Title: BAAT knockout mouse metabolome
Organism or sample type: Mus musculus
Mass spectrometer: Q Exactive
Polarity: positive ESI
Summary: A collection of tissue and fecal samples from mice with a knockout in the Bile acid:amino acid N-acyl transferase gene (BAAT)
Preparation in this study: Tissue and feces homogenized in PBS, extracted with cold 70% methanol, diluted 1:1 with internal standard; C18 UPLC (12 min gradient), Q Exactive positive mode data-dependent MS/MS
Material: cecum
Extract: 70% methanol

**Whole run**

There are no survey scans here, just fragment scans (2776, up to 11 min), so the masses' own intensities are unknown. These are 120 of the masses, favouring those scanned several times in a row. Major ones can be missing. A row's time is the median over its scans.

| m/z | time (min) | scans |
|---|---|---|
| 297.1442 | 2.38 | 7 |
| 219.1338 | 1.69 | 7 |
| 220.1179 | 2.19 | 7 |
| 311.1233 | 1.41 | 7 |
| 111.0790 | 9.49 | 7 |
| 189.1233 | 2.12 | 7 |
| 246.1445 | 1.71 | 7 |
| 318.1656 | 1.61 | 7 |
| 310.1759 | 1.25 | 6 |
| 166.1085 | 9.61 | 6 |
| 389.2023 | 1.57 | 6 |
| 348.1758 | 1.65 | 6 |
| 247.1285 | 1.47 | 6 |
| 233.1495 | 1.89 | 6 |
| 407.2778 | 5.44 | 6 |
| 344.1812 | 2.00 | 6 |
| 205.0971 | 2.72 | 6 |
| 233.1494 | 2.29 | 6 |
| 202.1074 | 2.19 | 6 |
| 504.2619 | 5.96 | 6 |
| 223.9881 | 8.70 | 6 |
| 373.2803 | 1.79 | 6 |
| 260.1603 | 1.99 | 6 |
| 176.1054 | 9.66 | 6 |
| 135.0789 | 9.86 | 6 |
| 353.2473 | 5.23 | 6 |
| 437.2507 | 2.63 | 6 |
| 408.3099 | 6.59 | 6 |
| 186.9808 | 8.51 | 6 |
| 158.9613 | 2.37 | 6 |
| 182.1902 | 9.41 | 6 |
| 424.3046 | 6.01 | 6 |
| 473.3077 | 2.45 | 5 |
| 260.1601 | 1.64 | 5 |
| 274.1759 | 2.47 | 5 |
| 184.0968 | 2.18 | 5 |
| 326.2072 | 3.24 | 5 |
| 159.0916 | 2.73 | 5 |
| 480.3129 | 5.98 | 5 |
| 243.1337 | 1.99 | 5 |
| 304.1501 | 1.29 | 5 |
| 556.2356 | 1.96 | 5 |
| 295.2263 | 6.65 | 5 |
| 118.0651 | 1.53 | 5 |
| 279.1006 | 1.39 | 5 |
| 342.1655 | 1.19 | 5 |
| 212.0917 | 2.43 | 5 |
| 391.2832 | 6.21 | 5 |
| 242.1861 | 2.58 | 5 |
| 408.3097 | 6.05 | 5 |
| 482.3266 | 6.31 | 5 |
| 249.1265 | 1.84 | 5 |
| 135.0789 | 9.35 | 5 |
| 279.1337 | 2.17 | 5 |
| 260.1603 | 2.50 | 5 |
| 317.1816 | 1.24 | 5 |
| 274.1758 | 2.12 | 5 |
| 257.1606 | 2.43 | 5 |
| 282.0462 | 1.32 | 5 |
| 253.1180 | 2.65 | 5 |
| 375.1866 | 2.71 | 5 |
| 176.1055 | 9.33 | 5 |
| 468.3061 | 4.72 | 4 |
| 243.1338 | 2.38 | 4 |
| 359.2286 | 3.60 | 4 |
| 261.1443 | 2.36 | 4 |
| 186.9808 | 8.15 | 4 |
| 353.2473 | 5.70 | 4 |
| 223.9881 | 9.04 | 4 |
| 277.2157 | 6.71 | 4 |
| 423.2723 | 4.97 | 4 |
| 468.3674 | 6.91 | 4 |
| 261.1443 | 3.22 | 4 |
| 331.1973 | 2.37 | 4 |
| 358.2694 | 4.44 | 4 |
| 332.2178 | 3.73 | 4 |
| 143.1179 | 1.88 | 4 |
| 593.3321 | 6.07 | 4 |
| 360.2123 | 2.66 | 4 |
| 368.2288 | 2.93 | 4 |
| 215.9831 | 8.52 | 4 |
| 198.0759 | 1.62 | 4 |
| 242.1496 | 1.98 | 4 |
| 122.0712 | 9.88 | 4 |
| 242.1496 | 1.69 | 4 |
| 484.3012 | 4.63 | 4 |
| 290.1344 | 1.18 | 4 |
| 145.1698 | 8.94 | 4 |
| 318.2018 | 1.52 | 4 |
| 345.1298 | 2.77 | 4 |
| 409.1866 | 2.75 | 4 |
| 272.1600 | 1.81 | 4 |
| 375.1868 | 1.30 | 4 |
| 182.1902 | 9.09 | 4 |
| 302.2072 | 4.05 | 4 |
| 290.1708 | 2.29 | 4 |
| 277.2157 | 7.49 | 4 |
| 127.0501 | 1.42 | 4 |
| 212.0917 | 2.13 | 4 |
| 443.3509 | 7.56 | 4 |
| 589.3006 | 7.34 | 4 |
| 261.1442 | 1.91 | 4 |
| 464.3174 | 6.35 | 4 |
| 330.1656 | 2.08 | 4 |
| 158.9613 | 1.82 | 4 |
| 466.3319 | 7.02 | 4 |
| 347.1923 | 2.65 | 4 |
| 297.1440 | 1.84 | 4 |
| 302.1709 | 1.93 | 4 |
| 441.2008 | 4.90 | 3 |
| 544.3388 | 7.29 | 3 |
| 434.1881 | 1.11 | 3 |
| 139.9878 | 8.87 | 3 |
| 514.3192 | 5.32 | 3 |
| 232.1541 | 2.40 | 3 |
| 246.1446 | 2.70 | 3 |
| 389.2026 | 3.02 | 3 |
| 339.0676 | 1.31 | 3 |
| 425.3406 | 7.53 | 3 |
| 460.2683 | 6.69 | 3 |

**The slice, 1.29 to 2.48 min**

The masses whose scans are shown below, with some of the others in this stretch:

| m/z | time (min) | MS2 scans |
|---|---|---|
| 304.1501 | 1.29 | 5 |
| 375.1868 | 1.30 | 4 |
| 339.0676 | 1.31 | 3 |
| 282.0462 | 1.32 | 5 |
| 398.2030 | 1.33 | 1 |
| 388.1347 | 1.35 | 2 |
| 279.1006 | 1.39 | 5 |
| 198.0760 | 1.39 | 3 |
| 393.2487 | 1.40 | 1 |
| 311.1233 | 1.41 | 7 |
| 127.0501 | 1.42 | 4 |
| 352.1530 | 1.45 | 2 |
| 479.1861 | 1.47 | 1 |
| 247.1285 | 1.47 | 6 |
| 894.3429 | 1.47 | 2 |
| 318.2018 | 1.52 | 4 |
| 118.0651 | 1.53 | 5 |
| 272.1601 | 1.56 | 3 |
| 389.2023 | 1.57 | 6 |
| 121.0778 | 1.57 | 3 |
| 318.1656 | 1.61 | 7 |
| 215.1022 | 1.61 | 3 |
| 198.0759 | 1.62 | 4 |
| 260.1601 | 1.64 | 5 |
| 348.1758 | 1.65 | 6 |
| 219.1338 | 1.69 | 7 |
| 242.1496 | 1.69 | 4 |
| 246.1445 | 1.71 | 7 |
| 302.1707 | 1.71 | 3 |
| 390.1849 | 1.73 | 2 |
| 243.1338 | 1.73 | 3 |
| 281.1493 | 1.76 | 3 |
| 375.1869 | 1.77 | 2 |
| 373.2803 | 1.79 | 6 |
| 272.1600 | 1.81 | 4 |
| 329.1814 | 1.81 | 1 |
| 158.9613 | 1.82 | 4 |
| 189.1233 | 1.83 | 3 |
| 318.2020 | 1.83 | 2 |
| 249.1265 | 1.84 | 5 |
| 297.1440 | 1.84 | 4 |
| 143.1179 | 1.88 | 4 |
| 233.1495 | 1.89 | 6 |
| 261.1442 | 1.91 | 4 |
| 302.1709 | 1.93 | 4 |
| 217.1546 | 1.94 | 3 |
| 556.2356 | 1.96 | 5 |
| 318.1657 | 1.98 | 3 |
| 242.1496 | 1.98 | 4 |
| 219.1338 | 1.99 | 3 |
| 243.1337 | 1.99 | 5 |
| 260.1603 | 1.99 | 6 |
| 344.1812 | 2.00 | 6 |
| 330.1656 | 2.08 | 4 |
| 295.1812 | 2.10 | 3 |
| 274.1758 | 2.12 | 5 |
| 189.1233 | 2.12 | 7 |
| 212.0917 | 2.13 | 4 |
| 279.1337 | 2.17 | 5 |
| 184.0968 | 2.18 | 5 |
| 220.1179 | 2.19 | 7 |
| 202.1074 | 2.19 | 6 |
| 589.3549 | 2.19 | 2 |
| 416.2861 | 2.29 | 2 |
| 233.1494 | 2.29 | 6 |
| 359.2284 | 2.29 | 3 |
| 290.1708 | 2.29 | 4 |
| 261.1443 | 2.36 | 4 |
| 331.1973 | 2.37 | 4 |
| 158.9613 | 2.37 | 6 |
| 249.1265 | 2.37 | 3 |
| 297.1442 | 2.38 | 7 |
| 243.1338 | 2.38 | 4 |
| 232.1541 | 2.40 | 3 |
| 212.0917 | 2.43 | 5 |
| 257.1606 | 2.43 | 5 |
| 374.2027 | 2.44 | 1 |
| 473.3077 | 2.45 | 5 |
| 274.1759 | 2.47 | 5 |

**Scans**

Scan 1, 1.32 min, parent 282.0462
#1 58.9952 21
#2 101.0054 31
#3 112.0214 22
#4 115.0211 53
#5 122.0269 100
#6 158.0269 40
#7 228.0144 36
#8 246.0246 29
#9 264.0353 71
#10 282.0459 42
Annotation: Ion formula probably C9H16NO5S2+. Likely class: Carboxylic acids and derivatives.
Annotated peaks: 58.9952 C2H3S+ | 101.0054 C4H5OS+ | 112.0214 C5H6NS+ | 115.0211 C5H7OS+ | 122.0269 C3H8NO2S+ | 158.0269 C6H8NO2S+ | 228.0144 C9H10NO2S2+ | 246.0246 C9H12NO3S2+ | 264.0353 C9H14NO4S2+ | 282.0459 precursor

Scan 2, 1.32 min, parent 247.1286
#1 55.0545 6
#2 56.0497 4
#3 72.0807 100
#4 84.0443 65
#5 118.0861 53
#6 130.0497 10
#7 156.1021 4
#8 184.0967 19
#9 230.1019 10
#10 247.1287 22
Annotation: [M+H]+ of C10H18N2O5, probably gamma-glutamylvaline, CC(C)C(NC(=O)CCC(N)C(=O)O)C(=O)O. Likely class: Carboxylic acids and derivatives.
Annotated peaks: 55.0545 C4H7+ | 72.0807 C4H10N+ valine immonium | 84.0443 C4H6NO+ | 118.0861 C5H12NO2+ | 130.0497 C5H8NO3+ | 184.0967 C9H14NO3+ | 230.1019 C10H16NO5+ | 247.1287 precursor
Structure candidates for C10H18N2O5 [M+H]+, most likely first: gamma-glutamylvaline, CC(C)C(NC(=O)CCC(N)C(=O)O)C(=O)O (0.71) | 2-amino-5-[[(1S)-1-carboxybutyl]amino]-5-oxopentanoic acid, CCCC(NC(=O)CCC(N)C(=O)O)C(=O)O (0.04) | none of these (0.25)

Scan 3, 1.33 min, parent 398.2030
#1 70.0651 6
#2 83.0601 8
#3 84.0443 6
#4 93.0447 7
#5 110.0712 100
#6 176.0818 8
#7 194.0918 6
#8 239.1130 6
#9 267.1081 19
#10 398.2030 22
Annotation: Ion C17H28N5O6+, likely [M+H]+ of C17H27N5O6; structure open. Likely class: Polypeptides.
Annotated peaks: 70.0651 C4H8N+ | 83.0601 C4H7N2+ | 84.0443 C4H6NO+ | 93.0447 C5H5N2+ | 110.0712 C5H8N3+ | 176.0818 C9H10N3O+ | 194.0918 C9H12N3O2+ | 239.1130 C10H15N4O3+ | 267.1081 C11H15N4O4+ | 398.2030 precursor
Structure candidates for C17H27N5O6 [M+H]+, most likely first: CCC(C)C(NC(=O)C(CCC(=O)O)NC(=O)C(N)Cc1cnc[nH]1)C(=O)O (0.08) | CC(C)CC(NC(=O)C(CCC(=O)O)NC(=O)C(N)Cc1cnc[nH]1)C(=O)O (0.06) | none of these (0.86)

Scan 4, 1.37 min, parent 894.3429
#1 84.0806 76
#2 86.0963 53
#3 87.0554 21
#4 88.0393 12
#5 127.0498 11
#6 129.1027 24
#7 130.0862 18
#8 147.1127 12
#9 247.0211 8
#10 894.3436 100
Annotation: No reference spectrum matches. Formula: undetermined. Small ions: 147.1127 C6H15N2O2+, 130.0862 C6H12NO2+, 129.1027 C6H13N2O+, 127.0498 C5H7N2O2+, 88.0393 C3H6NO2+, 87.0554 C3H7N2O+, 86.0963 C5H12N+, 84.0806 C5H10N+. Commonly read as 86.0963 (leucine or isoleucine immonium), 84.0806 (lysine or pipecolate immonium), though other structures fit.

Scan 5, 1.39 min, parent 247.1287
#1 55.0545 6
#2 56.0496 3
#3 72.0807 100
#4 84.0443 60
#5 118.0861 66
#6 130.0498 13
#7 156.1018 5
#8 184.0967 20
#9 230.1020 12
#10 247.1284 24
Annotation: [M+H]+ of C10H18N2O5, probably gamma-glutamylvaline, CC(C)C(NC(=O)CCC(N)C(=O)O)C(=O)O. Likely class: Carboxylic acids and derivatives.
Annotated peaks: 55.0545 C4H7+ | 72.0807 C4H10N+ valine immonium | 84.0443 C4H6NO+ | 118.0861 C5H12NO2+ | 130.0498 C5H8NO3+ | 156.1018 C8H14NO2+ | 184.0967 C9H14NO3+ | 230.1020 C10H16NO5+ | 247.1284 precursor
Structure candidates for C10H18N2O5 [M+H]+, most likely first: gamma-glutamylvaline, CC(C)C(NC(=O)CCC(N)C(=O)O)C(=O)O (0.71) | 2-amino-5-[[(1S)-1-carboxybutyl]amino]-5-oxopentanoic acid, CCCC(NC(=O)CCC(N)C(=O)O)C(=O)O (0.04) | none of these (0.25)

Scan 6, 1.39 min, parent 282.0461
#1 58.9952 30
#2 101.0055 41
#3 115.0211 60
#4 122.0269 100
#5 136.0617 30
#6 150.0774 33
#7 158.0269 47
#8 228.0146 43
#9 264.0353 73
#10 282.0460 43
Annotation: Ion formula probably C9H16NO5S2+. Likely class: Carboxylic acids and derivatives.
Annotated peaks: 58.9952 C2H3S+ | 101.0055 C4H5OS+ | 115.0211 C5H7OS+ | 122.0269 C3H8NO2S+ | 158.0269 C6H8NO2S+ | 228.0146 C9H10NO2S2+ | 264.0353 C9H14NO4S2+ | 282.0460 precursor

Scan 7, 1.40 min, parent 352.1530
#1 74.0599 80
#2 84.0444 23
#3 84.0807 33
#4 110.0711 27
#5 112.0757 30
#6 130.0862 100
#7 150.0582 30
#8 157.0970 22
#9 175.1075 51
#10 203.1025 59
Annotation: [M+H]+ of C13H25N3O6S; probably Thr-Thr-Met, CSCCC(NC(=O)C(NC(=O)C(N)C(C)O)C(C)O)C(=O)O or a near isomer.
Annotated peaks: 74.0599 C3H8NO+ | 84.0444 C4H6NO+ | 84.0807 C5H10N+ | 110.0711 C5H8N3+ | 112.0757 C6H10NO+ | 130.0862 C6H12NO2+ | 150.0582 C5H12NO2S+ | 157.0970 C7H13N2O2+ | 175.1075 C7H15N2O3+ | 203.1025 C8H15N2O4+

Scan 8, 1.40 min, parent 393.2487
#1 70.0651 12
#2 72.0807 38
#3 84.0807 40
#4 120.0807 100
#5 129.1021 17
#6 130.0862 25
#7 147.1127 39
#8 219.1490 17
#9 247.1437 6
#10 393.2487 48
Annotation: Tentatively valylphenylalanyllysine, CC(C)C(N)C(=O)NC(Cc1ccccc1)C(=O)NC(CCCCN)C(=O)O or a related isomer (C20H32N4O4, [M+H]+).
Annotated peaks: 70.0651 C4H8N+ | 72.0807 C4H10N+ | 84.0807 C5H10N+ | 120.0807 C8H10N+ | 129.1021 C6H13N2O+ | 130.0862 C6H12NO2+ | 147.1127 C6H15N2O2+ | 219.1490 C13H19N2O+ | 247.1437 C14H19N2O2+ | 393.2487 precursor

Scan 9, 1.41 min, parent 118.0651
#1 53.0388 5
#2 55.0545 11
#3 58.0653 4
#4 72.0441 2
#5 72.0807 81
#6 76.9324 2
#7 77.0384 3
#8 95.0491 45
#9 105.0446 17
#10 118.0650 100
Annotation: The ion is C8H8N+. Much of the strong signal is not assigned to this ion.

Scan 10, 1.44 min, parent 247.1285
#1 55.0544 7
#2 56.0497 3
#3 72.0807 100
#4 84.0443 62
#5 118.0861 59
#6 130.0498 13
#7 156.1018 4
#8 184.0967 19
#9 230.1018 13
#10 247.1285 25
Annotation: [M+H]+ of C10H18N2O5, probably gamma-glutamylvaline, CC(C)C(NC(=O)CCC(N)C(=O)O)C(=O)O. Likely class: Carboxylic acids and derivatives.
Annotated peaks: 55.0544 C4H7+ | 72.0807 C4H10N+ valine immonium | 84.0443 C4H6NO+ | 118.0861 C5H12NO2+ | 130.0498 C5H8NO3+ | 156.1018 C8H14NO2+ | 184.0967 C9H14NO3+ | 230.1018 C10H16NO5+ | 247.1285 precursor
Structure candidates for C10H18N2O5 [M+H]+, most likely first: gamma-glutamylvaline, CC(C)C(NC(=O)CCC(N)C(=O)O)C(=O)O (0.71) | 2-amino-5-[[(1S)-1-carboxybutyl]amino]-5-oxopentanoic acid, CCCC(NC(=O)CCC(N)C(=O)O)C(=O)O (0.04) | none of these (0.25)

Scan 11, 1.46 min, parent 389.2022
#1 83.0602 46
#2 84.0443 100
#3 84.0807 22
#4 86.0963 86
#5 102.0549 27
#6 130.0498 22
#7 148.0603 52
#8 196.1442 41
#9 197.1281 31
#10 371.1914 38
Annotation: Tentatively Gln-Leu-Glu, CC(C)CC(NC(=O)C(N)CCC(N)=O)C(=O)NC(CCC(=O)O)C(=O)O or a related isomer (C16H28N4O7, [M+H]+).
Annotated peaks: 83.0602 C4H7N2+ | 84.0443 C4H6NO+ | 84.0807 C5H10N+ | 86.0963 C5H12N+ | 102.0549 C4H8NO2+ | 130.0498 C5H8NO3+ | 148.0603 C5H10NO4+ | 196.1442 C10H18N3O+ | 197.1281 C10H17N2O2+ | 371.1914 C16H27N4O6+
Structure candidates for C16H28N4O7 [M+H]+, most likely first: Gln-Leu-Glu, CC(C)CC(NC(=O)C(N)CCC(N)=O)C(=O)NC(CCC(=O)O)C(=O)O (0.41) | Gln-Ile-Glu, CCC(C)C(NC(=O)C(N)CCC(N)=O)C(=O)NC(CCC(=O)O)C(=O)O (0.04) | none of these (0.55)

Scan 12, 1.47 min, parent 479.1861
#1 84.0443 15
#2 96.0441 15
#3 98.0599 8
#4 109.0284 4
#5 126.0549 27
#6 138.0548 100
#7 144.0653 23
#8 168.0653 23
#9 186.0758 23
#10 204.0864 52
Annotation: [M+H-H2O]+ of C19H32N2O13; probably (NAG)(NAM)-None, CC(=O)NC1C(OC2C(CO)OC(O)C(NC(C)=O)C2OC(C)C(=O)O)OC(CO)C(O)C1O or a near isomer. Likely class: Organooxygen compounds.
Annotated peaks: 84.0443 C4H6NO+ | 96.0441 C5H6NO+ | 98.0599 C5H8NO+ | 109.0284 C6H5O2+ | 126.0549 C6H8NO2+ | 138.0548 C7H8NO2+ | 144.0653 C6H10NO3+ | 168.0653 C8H10NO3+ | 186.0758 C8H12NO4+ | 204.0864 C8H14NO5+
Structure candidates, most likely first: (NAG)(NAM)-None, CC(=O)NC1C(OC2C(CO)OC(O)C(NC(C)=O)C2OC(C)C(=O)O)OC(CO)C(O)C1O as [M+H-H2O]+ (0.48) | (NAG)(anNAM)-None, CC(=O)NC1C(OC2C3COC(O3)C(NC(C)=O)C2OC(C)C(=O)O)OC(CO)C(O)C1O as [M+H]+ (0.07) | beta-MurNAc-(1->4)-GlcpNAc, CC(=O)NC1C(O)OC(CO)C(OC2OC(CO)C(O)C(OC(C)C(=O)O)C2NC(C)=O)C1O as [M+H-H2O]+ (0.07) | CC(=O)NC1C(OC(=O)C(C)OC2C(O)C(CO)OC(O)C2NC(C)=O)OC(CO)C(O)C1O as [M+H-H2O]+ (0.03) | none of these (0.35)

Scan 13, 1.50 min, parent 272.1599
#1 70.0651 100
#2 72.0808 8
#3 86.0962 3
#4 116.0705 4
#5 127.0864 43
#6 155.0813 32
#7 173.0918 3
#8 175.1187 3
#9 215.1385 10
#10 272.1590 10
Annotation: Tentatively Gly-Pro-Val, CC(C)C(NC(=O)C1CCCN1C(=O)CN)C(=O)O or a related isomer (C12H21N3O4, [M+H]+).
Annotated peaks: 70.0651 C4H8N+ | 72.0808 C4H10N+ | 127.0864 C6H11N2O+ | 155.0813 C7H11N2O2+ | 215.1385 C10H19N2O3+ | 272.1590 precursor

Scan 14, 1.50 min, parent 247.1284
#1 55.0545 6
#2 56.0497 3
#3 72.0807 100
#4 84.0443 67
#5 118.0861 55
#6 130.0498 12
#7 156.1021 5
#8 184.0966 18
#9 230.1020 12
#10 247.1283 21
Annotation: [M+H]+ of C10H18N2O5, probably gamma-glutamylvaline, CC(C)C(NC(=O)CCC(N)C(=O)O)C(=O)O. Likely class: Carboxylic acids and derivatives.
Annotated peaks: 55.0545 C4H7+ | 72.0807 C4H10N+ valine immonium | 84.0443 C4H6NO+ | 118.0861 C5H12NO2+ | 130.0498 C5H8NO3+ | 156.1021 C8H14NO2+ | 184.0966 C9H14NO3+ | 230.1020 C10H16NO5+ | 247.1283 precursor
Structure candidates for C10H18N2O5 [M+H]+, most likely first: gamma-glutamylvaline, CC(C)C(NC(=O)CCC(N)C(=O)O)C(=O)O (0.71) | 2-amino-5-[[(1S)-1-carboxybutyl]amino]-5-oxopentanoic acid, CCCC(NC(=O)CCC(N)C(=O)O)C(=O)O (0.04) | none of these (0.25)

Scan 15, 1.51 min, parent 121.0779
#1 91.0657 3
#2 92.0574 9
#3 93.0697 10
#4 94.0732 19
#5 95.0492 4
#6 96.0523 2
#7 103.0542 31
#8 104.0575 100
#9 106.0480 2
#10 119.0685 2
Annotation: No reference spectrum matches. Formula: undetermined.

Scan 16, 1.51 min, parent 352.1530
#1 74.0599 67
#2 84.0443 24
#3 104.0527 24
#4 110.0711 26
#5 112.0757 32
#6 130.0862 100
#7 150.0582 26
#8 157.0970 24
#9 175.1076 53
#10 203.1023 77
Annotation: [M+H]+ of C13H25N3O6S; probably Thr-Thr-Met, CSCCC(NC(=O)C(NC(=O)C(N)C(C)O)C(C)O)C(=O)O or a near isomer.
Annotated peaks: 74.0599 C3H8NO+ | 84.0443 C4H6NO+ | 104.0527 C4H10NS+ | 110.0711 C5H8N3+ | 112.0757 C6H10NO+ | 130.0862 C6H12NO2+ | 150.0582 C5H12NO2S+ | 157.0970 C7H13N2O2+ | 175.1076 C7H15N2O3+ | 203.1023 C8H15N2O4+

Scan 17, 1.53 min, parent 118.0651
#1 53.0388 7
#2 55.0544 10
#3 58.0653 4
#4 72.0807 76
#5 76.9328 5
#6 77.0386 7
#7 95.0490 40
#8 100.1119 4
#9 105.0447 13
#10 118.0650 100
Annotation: The ion is C8H8N+. Much of the strong signal is not assigned to this ion.

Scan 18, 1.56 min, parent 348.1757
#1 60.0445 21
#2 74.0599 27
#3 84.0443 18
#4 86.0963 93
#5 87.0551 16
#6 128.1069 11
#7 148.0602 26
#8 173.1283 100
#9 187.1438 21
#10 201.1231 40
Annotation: Ion C14H26N3O7+, likely [M+H]+ of C14H25N3O7; structure open. Likely class: Polypeptides.
Annotated peaks: 60.0445 C2H6NO+ | 74.0599 C3H8NO+ | 84.0443 C4H6NO+ | 86.0963 C5H12N+ | 87.0551 C3H7N2O+ | 128.1069 C7H14NO+ | 148.0602 C5H10NO4+ | 173.1283 C8H17N2O2+ | 187.1438 C9H19N2O2+ | 201.1231 C9H17N2O3+
Structure candidates for C14H25N3O7 [M+H]+, most likely first: Leu-Ser-Glu, CC(C)CC(N)C(=O)NC(CO)C(=O)NC(CCC(=O)O)C(=O)O (0.17) | none of these (0.83)

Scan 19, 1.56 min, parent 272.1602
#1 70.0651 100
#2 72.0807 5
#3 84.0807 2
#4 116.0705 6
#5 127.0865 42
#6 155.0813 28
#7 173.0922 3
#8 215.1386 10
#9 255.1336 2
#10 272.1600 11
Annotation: Tentatively Gly-Pro-Val, CC(C)C(NC(=O)C1CCCN1C(=O)CN)C(=O)O or a related isomer (C12H21N3O4, [M+H]+). Likely class: Polypeptides.
Annotated peaks: 70.0651 C4H8N+ | 72.0807 C4H10N+ | 116.0705 C5H10NO2+ | 127.0865 C6H11N2O+ | 155.0813 C7H11N2O2+ | 215.1386 C10H19N2O3+ | 272.1600 precursor

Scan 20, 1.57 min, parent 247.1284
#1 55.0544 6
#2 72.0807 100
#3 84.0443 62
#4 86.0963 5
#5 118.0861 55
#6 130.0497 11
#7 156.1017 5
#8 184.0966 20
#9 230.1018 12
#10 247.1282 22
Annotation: [M+H]+ of C10H18N2O5, probably gamma-glutamylvaline, CC(C)C(NC(=O)CCC(N)C(=O)O)C(=O)O. Likely class: Carboxylic acids and derivatives.
Annotated peaks: 55.0544 C4H7+ | 72.0807 C4H10N+ valine immonium | 84.0443 C4H6NO+ | 86.0963 C5H12N+ | 118.0861 C5H12NO2+ | 130.0497 C5H8NO3+ | 156.1017 C8H14NO2+ | 184.0966 C9H14NO3+ | 230.1018 C10H16NO5+ | 247.1282 precursor
Structure candidates for C10H18N2O5 [M+H]+, most likely first: gamma-glutamylvaline, CC(C)C(NC(=O)CCC(N)C(=O)O)C(=O)O (0.70) | 2-amino-5-[[(1S)-1-carboxybutyl]amino]-5-oxopentanoic acid, CCCC(NC(=O)CCC(N)C(=O)O)C(=O)O (0.04) | none of these (0.26)

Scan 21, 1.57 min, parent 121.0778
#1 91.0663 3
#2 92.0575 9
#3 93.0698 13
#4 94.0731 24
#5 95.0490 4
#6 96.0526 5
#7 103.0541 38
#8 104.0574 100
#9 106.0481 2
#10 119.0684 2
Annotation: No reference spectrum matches. Formula: undetermined. Small ions: 93.0698 C7H9+.

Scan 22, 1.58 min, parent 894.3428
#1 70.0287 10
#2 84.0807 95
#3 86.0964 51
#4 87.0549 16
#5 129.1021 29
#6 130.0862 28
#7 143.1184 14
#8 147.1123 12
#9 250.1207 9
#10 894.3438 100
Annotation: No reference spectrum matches. Formula: undetermined. Small ions: 147.1123 C6H15N2O2+, 143.1184 C7H15N2O+, 130.0862 C6H12NO2+, 129.1021 C6H13N2O+, 87.0549 C3H7N2O+, 86.0964 C5H12N+, 84.0807 C5H10N+, 70.0287 C3H4NO+. Commonly read as 86.0964 (leucine or isoleucine immonium), 84.0807 (lysine or pipecolate immonium), though other structures fit.

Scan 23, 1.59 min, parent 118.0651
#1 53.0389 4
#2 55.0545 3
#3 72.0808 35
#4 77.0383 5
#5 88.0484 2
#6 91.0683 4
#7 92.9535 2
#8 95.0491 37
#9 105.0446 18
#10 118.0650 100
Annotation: The ion is C8H8N+. A better scan would help confirm this.

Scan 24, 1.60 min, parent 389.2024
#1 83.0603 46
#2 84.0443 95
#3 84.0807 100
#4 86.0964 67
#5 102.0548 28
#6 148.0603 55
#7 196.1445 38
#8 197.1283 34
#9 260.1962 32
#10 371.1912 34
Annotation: Tentatively Gln-Leu-Glu, CC(C)CC(NC(=O)C(N)CCC(N)=O)C(=O)NC(CCC(=O)O)C(=O)O or a related isomer (C16H28N4O7, [M+H]+).
Annotated peaks: 83.0603 C4H7N2+ | 84.0443 C4H6NO+ | 84.0807 C5H10N+ | 86.0964 C5H12N+ | 102.0548 C4H8NO2+ | 148.0603 C5H10NO4+ | 196.1445 C10H18N3O+ | 197.1283 C10H17N2O2+ | 260.1962 C12H26N3O3+ | 371.1912 C16H27N4O6+
Structure candidates for C16H28N4O7 [M+H]+, most likely first: Gln-Leu-Glu, CC(C)CC(NC(=O)C(N)CCC(N)=O)C(=O)NC(CCC(=O)O)C(=O)O (0.41) | Gln-Ile-Glu, CCC(C)C(NC(=O)C(N)CCC(N)=O)C(=O)NC(CCC(=O)O)C(=O)O (0.04) | none of these (0.55)

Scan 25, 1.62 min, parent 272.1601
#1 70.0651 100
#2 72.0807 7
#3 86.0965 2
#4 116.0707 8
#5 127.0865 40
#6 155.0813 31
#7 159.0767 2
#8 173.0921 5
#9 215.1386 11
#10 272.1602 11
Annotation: Tentatively Gly-Pro-Val, CC(C)C(NC(=O)C1CCCN1C(=O)CN)C(=O)O or a related isomer (C12H21N3O4, [M+H]+).
Annotated peaks: 70.0651 C4H8N+ | 72.0807 C4H10N+ | 116.0707 C5H10NO2+ | 127.0865 C6H11N2O+ | 155.0813 C7H11N2O2+ | 173.0921 C7H13N2O3+ | 215.1386 C10H19N2O3+ | 272.1602 precursor

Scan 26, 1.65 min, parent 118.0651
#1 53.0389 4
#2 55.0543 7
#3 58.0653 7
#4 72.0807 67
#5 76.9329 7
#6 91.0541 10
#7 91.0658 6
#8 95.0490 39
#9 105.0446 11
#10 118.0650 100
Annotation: Ion formula probably C8H8N+.

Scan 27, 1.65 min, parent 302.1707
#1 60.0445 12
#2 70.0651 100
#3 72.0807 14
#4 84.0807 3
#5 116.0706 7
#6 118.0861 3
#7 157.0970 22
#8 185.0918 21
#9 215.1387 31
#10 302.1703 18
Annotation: [M+H]+ of C13H23N3O5; probably Ser-Pro-Val, CC(C)C(NC(=O)C1CCCN1C(=O)C(N)CO)C(=O)O or a near isomer. Likely class: Carboxylic acids and derivatives.
Annotated peaks: 60.0445 C2H6NO+ | 70.0651 C4H8N+ | 72.0807 C4H10N+ | 116.0706 C5H10NO2+ | 157.0970 C7H13N2O2+ | 185.0918 C8H13N2O3+ | 215.1387 C10H19N2O3+ | 302.1703 precursor

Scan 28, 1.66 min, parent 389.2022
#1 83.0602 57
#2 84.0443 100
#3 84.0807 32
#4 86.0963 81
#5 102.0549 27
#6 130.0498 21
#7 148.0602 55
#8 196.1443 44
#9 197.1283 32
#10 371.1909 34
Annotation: Tentatively Gln-Leu-Glu, CC(C)CC(NC(=O)C(N)CCC(N)=O)C(=O)NC(CCC(=O)O)C(=O)O or a related isomer (C16H28N4O7, [M+H]+).
Annotated peaks: 83.0602 C4H7N2+ | 84.0443 C4H6NO+ | 84.0807 C5H10N+ | 86.0963 C5H12N+ | 102.0549 C4H8NO2+ | 130.0498 C5H8NO3+ | 148.0602 C5H10NO4+ | 196.1443 C10H18N3O+ | 197.1283 C10H17N2O2+ | 371.1909 C16H27N4O6+
Structure candidates for C16H28N4O7 [M+H]+, most likely first: Gln-Leu-Glu, CC(C)CC(NC(=O)C(N)CCC(N)=O)C(=O)NC(CCC(=O)O)C(=O)O (0.41) | Gln-Ile-Glu, CCC(C)C(NC(=O)C(N)CCC(N)=O)C(=O)NC(CCC(=O)O)C(=O)O (0.04) | none of these (0.55)

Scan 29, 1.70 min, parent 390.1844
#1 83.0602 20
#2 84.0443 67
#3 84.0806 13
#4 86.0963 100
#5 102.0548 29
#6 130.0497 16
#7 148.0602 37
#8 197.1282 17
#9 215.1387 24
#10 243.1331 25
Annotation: Tentatively Leu-Glu-Glu, CC(C)CC(N)C(=O)NC(CCC(=O)O)C(=O)NC(CCC(=O)O)C(=O)O or a related isomer (C16H27N3O8, [M+H]+). Likely class: Polypeptides.
Annotated peaks: 83.0602 C4H7N2+ | 84.0443 C4H6NO+ | 84.0806 C5H10N+ | 86.0963 C5H12N+ | 102.0548 C4H8NO2+ | 130.0497 C5H8NO3+ | 148.0602 C5H10NO4+ | 197.1282 C10H17N2O2+ | 215.1387 C10H19N2O3+ | 243.1331 C11H19N2O4+
Structure candidates for C16H27N3O8 [M+H]+, most likely first: Leu-Glu-Glu, CC(C)CC(N)C(=O)NC(CCC(=O)O)C(=O)NC(CCC(=O)O)C(=O)O (0.40) | Ile-Glu-Glu, CCC(C)C(N)C(=O)NC(CCC(=O)O)C(=O)NC(CCC(=O)O)C(=O)O (0.06) | none of these (0.54)

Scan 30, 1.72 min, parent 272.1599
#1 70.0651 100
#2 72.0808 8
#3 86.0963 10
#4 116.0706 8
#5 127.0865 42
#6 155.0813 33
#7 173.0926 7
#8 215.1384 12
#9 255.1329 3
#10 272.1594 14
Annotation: Tentatively Gly-Pro-Val, CC(C)C(NC(=O)C1CCCN1C(=O)CN)C(=O)O or a related isomer (C12H21N3O4, [M+H]+). Likely class: Polypeptides.
Annotated peaks: 70.0651 C4H8N+ | 72.0808 C4H10N+ | 86.0963 C5H12N+ | 116.0706 C5H10NO2+ | 127.0865 C6H11N2O+ | 155.0813 C7H11N2O2+ | 173.0926 C7H13N2O3+ | 215.1384 C10H19N2O3+ | 272.1594 precursor

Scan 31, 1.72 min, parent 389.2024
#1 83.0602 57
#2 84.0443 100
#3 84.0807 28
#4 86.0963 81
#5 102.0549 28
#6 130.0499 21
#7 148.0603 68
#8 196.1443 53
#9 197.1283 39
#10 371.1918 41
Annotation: Tentatively Gln-Leu-Glu, CC(C)CC(NC(=O)C(N)CCC(N)=O)C(=O)NC(CCC(=O)O)C(=O)O or a related isomer (C16H28N4O7, [M+H]+).
Annotated peaks: 83.0602 C4H7N2+ | 84.0443 C4H6NO+ | 84.0807 C5H10N+ | 86.0963 C5H12N+ | 102.0549 C4H8NO2+ | 130.0499 C5H8NO3+ | 148.0603 C5H10NO4+ | 196.1443 C10H18N3O+ | 197.1283 C10H17N2O2+ | 371.1918 C16H27N4O6+
Structure candidates for C16H28N4O7 [M+H]+, most likely first: Gln-Leu-Glu, CC(C)CC(NC(=O)C(N)CCC(N)=O)C(=O)NC(CCC(=O)O)C(=O)O (0.41) | Gln-Ile-Glu, CCC(C)C(NC(=O)C(N)CCC(N)=O)C(=O)NC(CCC(=O)O)C(=O)O (0.04) | none of these (0.55)

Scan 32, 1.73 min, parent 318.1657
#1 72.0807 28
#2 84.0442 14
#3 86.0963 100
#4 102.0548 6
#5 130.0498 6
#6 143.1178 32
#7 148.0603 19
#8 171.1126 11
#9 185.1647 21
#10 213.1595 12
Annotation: Tentatively Leu-Gly-Glu, CC(C)CC(N)C(=O)NCC(=O)NC(CCC(=O)O)C(=O)O or a related isomer (C13H23N3O6, [M+H]+). Likely class: Polypeptides.
Annotated peaks: 72.0807 C4H10N+ | 84.0442 C4H6NO+ | 86.0963 C5H12N+ | 102.0548 C4H8NO2+ | 130.0498 C5H8NO3+ | 143.1178 C7H15N2O+ | 148.0603 C5H10NO4+ | 171.1126 C8H15N2O2+ | 185.1647 C10H21N2O+ | 213.1595 C11H21N2O2+

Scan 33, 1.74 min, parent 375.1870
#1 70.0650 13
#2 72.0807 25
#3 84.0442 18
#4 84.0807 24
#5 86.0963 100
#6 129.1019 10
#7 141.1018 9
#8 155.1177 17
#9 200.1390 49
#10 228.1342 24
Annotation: Tentatively Leu-Asn-Glu, CC(C)CC(N)C(=O)NC(CC(N)=O)C(=O)NC(CCC(=O)O)C(=O)O or a related isomer (C15H26N4O7, [M+H]+). Likely class: Polypeptides.
Annotated peaks: 70.0650 C4H8N+ | 72.0807 C4H10N+ | 84.0442 C4H6NO+ | 84.0807 C5H10N+ | 86.0963 C5H12N+ | 129.1019 C6H13N2O+ | 141.1018 C7H13N2O+ | 155.1177 C8H15N2O+ | 200.1390 C9H18N3O2+ | 228.1342 C10H18N3O3+

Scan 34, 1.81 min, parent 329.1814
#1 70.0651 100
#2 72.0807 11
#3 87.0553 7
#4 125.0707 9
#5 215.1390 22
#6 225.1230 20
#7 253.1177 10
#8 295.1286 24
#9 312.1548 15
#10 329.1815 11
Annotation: [M+H]+ of C14H24N4O5; probably Asn-Pro-Val, CC(C)C(NC(=O)C1CCCN1C(=O)C(N)CC(N)=O)C(=O)O or a near isomer.
Annotated peaks: 70.0651 C4H8N+ | 72.0807 C4H10N+ | 87.0553 C3H7N2O+ | 125.0707 C6H9N2O+ | 215.1390 C10H19N2O3+ | 225.1230 C11H17N2O3+ | 253.1177 C12H17N2O4+ | 312.1548 C14H22N3O5+ | 329.1815 precursor

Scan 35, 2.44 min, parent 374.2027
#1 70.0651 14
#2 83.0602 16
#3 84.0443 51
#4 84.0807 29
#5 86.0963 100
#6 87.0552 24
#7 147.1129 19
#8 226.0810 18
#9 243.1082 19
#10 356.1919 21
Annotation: Tentatively Asn-Gln-Ile, CCC(C)C(NC(=O)C(CCC(N)=O)NC(=O)C(N)CC(N)=O)C(=O)O or a related isomer (C15H27N5O6, [M+H]+).
Annotated peaks: 70.0651 C4H8N+ | 83.0602 C4H7N2+ | 84.0443 C4H6NO+ | 84.0807 C5H10N+ | 86.0963 C5H12N+ | 87.0552 C3H7N2O+ | 147.1129 C6H15N2O2+ | 226.0810 C9H12N3O4+ | 243.1082 C9H15N4O4+ | 356.1919 C15H26N5O5+
Structure candidates for C15H27N5O6 [M+H]+, most likely first: Asn-Gln-Ile, CCC(C)C(NC(=O)C(CCC(N)=O)NC(=O)C(N)CC(N)=O)C(=O)O (0.35) | Asn-Gln-Leu, CC(C)CC(NC(=O)C(CCC(N)=O)NC(=O)C(N)CC(N)=O)C(=O)O (0.06) | none of these (0.59)

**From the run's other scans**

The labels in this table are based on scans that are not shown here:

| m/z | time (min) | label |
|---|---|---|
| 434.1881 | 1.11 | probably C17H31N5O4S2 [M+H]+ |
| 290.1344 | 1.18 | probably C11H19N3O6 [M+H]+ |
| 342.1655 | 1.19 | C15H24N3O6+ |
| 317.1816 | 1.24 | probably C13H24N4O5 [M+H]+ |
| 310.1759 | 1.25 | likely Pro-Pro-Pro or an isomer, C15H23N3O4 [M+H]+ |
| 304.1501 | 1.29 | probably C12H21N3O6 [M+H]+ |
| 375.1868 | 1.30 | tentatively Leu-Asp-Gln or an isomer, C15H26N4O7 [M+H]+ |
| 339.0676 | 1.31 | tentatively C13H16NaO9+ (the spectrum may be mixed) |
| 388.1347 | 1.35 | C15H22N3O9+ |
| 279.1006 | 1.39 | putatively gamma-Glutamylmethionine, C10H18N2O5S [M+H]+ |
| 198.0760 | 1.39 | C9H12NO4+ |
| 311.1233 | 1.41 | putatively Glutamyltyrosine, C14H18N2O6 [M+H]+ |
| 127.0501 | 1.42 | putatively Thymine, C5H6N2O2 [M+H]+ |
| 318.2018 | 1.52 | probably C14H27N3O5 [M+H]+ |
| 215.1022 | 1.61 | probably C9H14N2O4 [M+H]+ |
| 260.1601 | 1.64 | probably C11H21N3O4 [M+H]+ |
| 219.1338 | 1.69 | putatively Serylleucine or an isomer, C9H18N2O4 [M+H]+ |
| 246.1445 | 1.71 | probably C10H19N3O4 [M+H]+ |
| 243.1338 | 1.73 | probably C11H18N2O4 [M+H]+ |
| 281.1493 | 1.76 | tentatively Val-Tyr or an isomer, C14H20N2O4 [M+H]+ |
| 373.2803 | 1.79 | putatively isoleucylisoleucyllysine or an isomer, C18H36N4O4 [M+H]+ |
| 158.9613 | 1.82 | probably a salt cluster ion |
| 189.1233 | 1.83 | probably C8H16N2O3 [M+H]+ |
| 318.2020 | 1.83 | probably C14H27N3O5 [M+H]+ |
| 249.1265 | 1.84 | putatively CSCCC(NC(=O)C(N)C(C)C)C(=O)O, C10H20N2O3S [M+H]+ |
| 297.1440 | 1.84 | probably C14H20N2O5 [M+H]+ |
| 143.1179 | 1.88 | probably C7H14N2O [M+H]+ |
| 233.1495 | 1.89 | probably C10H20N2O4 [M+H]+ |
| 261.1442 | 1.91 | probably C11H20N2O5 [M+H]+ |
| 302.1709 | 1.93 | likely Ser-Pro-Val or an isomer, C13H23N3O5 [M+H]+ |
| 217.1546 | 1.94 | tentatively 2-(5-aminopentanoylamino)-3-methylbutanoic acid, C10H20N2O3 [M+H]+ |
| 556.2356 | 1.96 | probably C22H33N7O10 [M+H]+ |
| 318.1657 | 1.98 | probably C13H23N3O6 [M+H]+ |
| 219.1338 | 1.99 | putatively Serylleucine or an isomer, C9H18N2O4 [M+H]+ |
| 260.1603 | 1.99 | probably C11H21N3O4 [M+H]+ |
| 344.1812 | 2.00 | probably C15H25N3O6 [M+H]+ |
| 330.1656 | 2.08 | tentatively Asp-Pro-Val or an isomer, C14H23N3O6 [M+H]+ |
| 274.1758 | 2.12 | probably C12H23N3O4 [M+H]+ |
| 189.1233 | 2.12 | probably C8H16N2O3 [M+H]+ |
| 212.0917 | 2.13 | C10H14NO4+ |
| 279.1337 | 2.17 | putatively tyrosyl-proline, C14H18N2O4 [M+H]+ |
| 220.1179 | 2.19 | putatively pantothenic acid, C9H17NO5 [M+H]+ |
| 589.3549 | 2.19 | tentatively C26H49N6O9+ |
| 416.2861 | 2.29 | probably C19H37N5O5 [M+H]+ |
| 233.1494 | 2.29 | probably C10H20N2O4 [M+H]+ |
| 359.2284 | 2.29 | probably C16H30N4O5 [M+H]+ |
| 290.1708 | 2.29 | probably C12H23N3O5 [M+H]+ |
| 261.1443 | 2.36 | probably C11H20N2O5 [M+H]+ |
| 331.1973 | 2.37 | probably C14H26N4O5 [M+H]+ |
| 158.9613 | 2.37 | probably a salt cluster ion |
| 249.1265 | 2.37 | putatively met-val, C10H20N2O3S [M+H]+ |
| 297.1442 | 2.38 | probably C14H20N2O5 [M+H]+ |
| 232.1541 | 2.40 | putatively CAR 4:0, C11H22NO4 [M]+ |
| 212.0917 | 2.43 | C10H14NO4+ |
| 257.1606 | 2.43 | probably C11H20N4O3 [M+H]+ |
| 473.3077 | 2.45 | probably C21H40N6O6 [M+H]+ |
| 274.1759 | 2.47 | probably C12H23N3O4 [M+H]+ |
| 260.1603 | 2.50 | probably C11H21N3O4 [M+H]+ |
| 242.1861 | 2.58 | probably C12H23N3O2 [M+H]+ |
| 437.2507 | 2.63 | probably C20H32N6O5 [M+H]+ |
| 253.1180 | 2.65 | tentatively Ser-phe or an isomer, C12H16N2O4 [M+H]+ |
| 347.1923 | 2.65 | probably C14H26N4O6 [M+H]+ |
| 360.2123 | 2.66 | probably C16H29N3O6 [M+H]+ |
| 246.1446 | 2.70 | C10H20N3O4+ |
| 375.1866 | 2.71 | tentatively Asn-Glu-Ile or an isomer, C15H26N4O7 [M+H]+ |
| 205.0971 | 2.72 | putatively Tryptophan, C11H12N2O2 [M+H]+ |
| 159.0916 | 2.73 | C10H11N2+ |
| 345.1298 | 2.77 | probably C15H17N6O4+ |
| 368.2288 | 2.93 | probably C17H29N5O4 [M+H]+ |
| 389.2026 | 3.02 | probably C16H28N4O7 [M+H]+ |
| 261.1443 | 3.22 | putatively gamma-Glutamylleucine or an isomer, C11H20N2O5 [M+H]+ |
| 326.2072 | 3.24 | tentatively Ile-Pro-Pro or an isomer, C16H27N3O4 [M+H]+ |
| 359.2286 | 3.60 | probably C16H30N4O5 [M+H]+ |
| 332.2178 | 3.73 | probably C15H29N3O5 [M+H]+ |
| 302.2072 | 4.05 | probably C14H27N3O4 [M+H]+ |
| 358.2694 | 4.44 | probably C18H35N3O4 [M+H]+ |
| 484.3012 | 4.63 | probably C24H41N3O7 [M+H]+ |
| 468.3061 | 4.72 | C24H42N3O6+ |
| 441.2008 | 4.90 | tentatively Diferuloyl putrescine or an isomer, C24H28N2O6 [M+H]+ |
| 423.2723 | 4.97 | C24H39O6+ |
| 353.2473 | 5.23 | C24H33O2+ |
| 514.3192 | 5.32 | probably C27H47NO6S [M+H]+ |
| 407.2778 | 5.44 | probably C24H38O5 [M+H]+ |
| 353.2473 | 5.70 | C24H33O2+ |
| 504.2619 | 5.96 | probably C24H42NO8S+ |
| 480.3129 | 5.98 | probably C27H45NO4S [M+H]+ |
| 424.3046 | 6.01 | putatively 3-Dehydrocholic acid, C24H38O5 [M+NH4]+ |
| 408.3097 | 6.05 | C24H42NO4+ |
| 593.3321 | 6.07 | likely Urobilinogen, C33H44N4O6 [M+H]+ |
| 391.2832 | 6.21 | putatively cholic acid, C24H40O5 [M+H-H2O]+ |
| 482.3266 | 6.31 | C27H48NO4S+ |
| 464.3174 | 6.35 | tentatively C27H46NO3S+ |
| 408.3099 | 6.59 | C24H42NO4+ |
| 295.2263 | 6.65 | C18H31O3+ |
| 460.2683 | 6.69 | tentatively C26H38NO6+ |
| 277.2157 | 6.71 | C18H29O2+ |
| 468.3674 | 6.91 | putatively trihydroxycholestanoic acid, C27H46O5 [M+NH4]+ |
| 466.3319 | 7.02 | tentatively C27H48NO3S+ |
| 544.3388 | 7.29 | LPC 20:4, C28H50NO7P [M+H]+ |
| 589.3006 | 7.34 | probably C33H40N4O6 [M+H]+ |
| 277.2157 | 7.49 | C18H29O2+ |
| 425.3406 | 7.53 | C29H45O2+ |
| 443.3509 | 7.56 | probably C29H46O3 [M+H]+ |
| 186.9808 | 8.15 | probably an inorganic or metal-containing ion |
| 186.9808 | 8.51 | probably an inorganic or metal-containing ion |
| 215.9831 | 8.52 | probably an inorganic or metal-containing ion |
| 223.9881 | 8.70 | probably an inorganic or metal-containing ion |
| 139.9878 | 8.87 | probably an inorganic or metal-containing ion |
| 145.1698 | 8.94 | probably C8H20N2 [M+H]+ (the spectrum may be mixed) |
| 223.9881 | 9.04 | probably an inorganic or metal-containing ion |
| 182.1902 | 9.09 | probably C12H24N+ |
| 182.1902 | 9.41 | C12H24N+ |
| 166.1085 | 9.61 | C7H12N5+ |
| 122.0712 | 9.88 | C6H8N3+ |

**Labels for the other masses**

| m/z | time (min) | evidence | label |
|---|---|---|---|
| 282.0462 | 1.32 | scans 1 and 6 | tentatively C9H16NO5S2+ |
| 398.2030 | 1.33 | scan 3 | probably C17H27N5O6 [M+H]+ |
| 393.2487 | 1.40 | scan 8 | tentatively valylphenylalanyllysine or an isomer, C20H32N4O4 [M+H]+ |
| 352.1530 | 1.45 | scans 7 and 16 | likely Thr-Thr-Met or an isomer, C13H25N3O6S [M+H]+ |
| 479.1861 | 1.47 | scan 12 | likely (NAG)(NAM)-None or an isomer, C19H32N2O13 [M+H-H2O]+ |
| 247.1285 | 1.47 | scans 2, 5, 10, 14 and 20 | likely gamma-glutamylvaline, C10H18N2O5 [M+H]+ |
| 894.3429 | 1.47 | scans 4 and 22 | unassigned |
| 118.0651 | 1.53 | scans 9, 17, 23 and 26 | probably C8H8N+ (the spectrum may be mixed) |
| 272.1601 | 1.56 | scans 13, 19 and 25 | tentatively Gly-Pro-Val or an isomer, C12H21N3O4 [M+H]+ |
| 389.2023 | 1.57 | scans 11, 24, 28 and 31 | tentatively Gln-Leu-Glu or an isomer, C16H28N4O7 [M+H]+ |
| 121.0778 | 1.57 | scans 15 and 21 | unassigned |
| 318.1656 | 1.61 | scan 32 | tentatively Leu-Gly-Glu or an isomer, C13H23N3O6 [M+H]+ |
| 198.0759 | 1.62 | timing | probably [M+H-NH3]+ of the molecule that gives 215.1022 (C9H14N2O4) |
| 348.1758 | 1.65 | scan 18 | probably C14H25N3O7 [M+H]+ |
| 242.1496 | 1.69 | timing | probably [M+H-H2O]+ of the molecule that gives 260.1601 (C11H21N3O4) |
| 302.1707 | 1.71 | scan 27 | likely Ser-Pro-Val or an isomer, C13H23N3O5 [M+H]+ |
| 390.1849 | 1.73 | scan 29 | tentatively Leu-Glu-Glu or an isomer, C16H27N3O8 [M+H]+ |
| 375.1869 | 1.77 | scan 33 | tentatively Leu-Asn-Glu or an isomer, C15H26N4O7 [M+H]+ |
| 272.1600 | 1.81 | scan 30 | tentatively Gly-Pro-Val or an isomer, C12H21N3O4 [M+H]+ |
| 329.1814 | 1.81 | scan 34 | likely Asn-Pro-Val or an isomer, C14H24N4O5 [M+H]+ |
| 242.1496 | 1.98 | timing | probably [M+H-H2O]+ of the molecule that gives 260.1603 (C11H21N3O4) |
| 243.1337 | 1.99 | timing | probably [M+H-NH3]+ of the molecule that gives 260.1603 (C11H21N3O4) |
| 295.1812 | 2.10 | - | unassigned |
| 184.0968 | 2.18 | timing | probably [M+H-2H2O]+ of the molecule that gives 220.1179 (putatively pantothenic acid) |
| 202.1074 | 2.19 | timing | probably [M+H-H2O]+ of the molecule that gives 220.1179 (putatively pantothenic acid) |
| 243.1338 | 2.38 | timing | probably [M+H-H2O]+ of the molecule that gives 261.1443 (C11H20N2O5) |
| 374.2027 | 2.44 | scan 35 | tentatively Asn-Gln-Ile or an isomer, C15H27N5O6 [M+H]+ |
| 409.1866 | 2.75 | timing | probably [2M+H]+ of the molecule that gives 205.0971 (putatively Tryptophan) |
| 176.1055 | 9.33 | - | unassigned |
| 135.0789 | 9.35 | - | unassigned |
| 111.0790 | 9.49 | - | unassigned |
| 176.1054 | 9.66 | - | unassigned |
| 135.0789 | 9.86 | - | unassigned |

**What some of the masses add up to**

- At 1.61 min, 2 masses probably come from one molecule, C9H14N2O4: 215.1022 [M+H]+ and 198.0759 [M+H-NH3]+.
- At 1.64 min, 2 masses probably come from one molecule, C11H21N3O4: 260.1601 [M+H]+ and 242.1496 [M+H-H2O]+.
- At 1.99 min, 3 masses probably come from one molecule, C11H21N3O4: 260.1603 [M+H]+, 242.1496 [M+H-H2O]+ and 243.1337 [M+H-NH3]+.
- At 2.19 min, 3 masses probably come from one molecule, putatively pantothenic acid (C9H17NO5): 220.1179 [M+H]+, 202.1074 [M+H-H2O]+ and 184.0968 [M+H-2H2O]+.
- At 2.36 min, 2 masses probably come from one molecule, C11H20N2O5: 261.1443 [M+H]+ and 243.1338 [M+H-H2O]+.
- At 2.72 min, 2 masses probably come from one molecule, putatively Tryptophan (C11H12N2O2): 205.0971 [M+H]+ and 409.1866 [2M+H]+.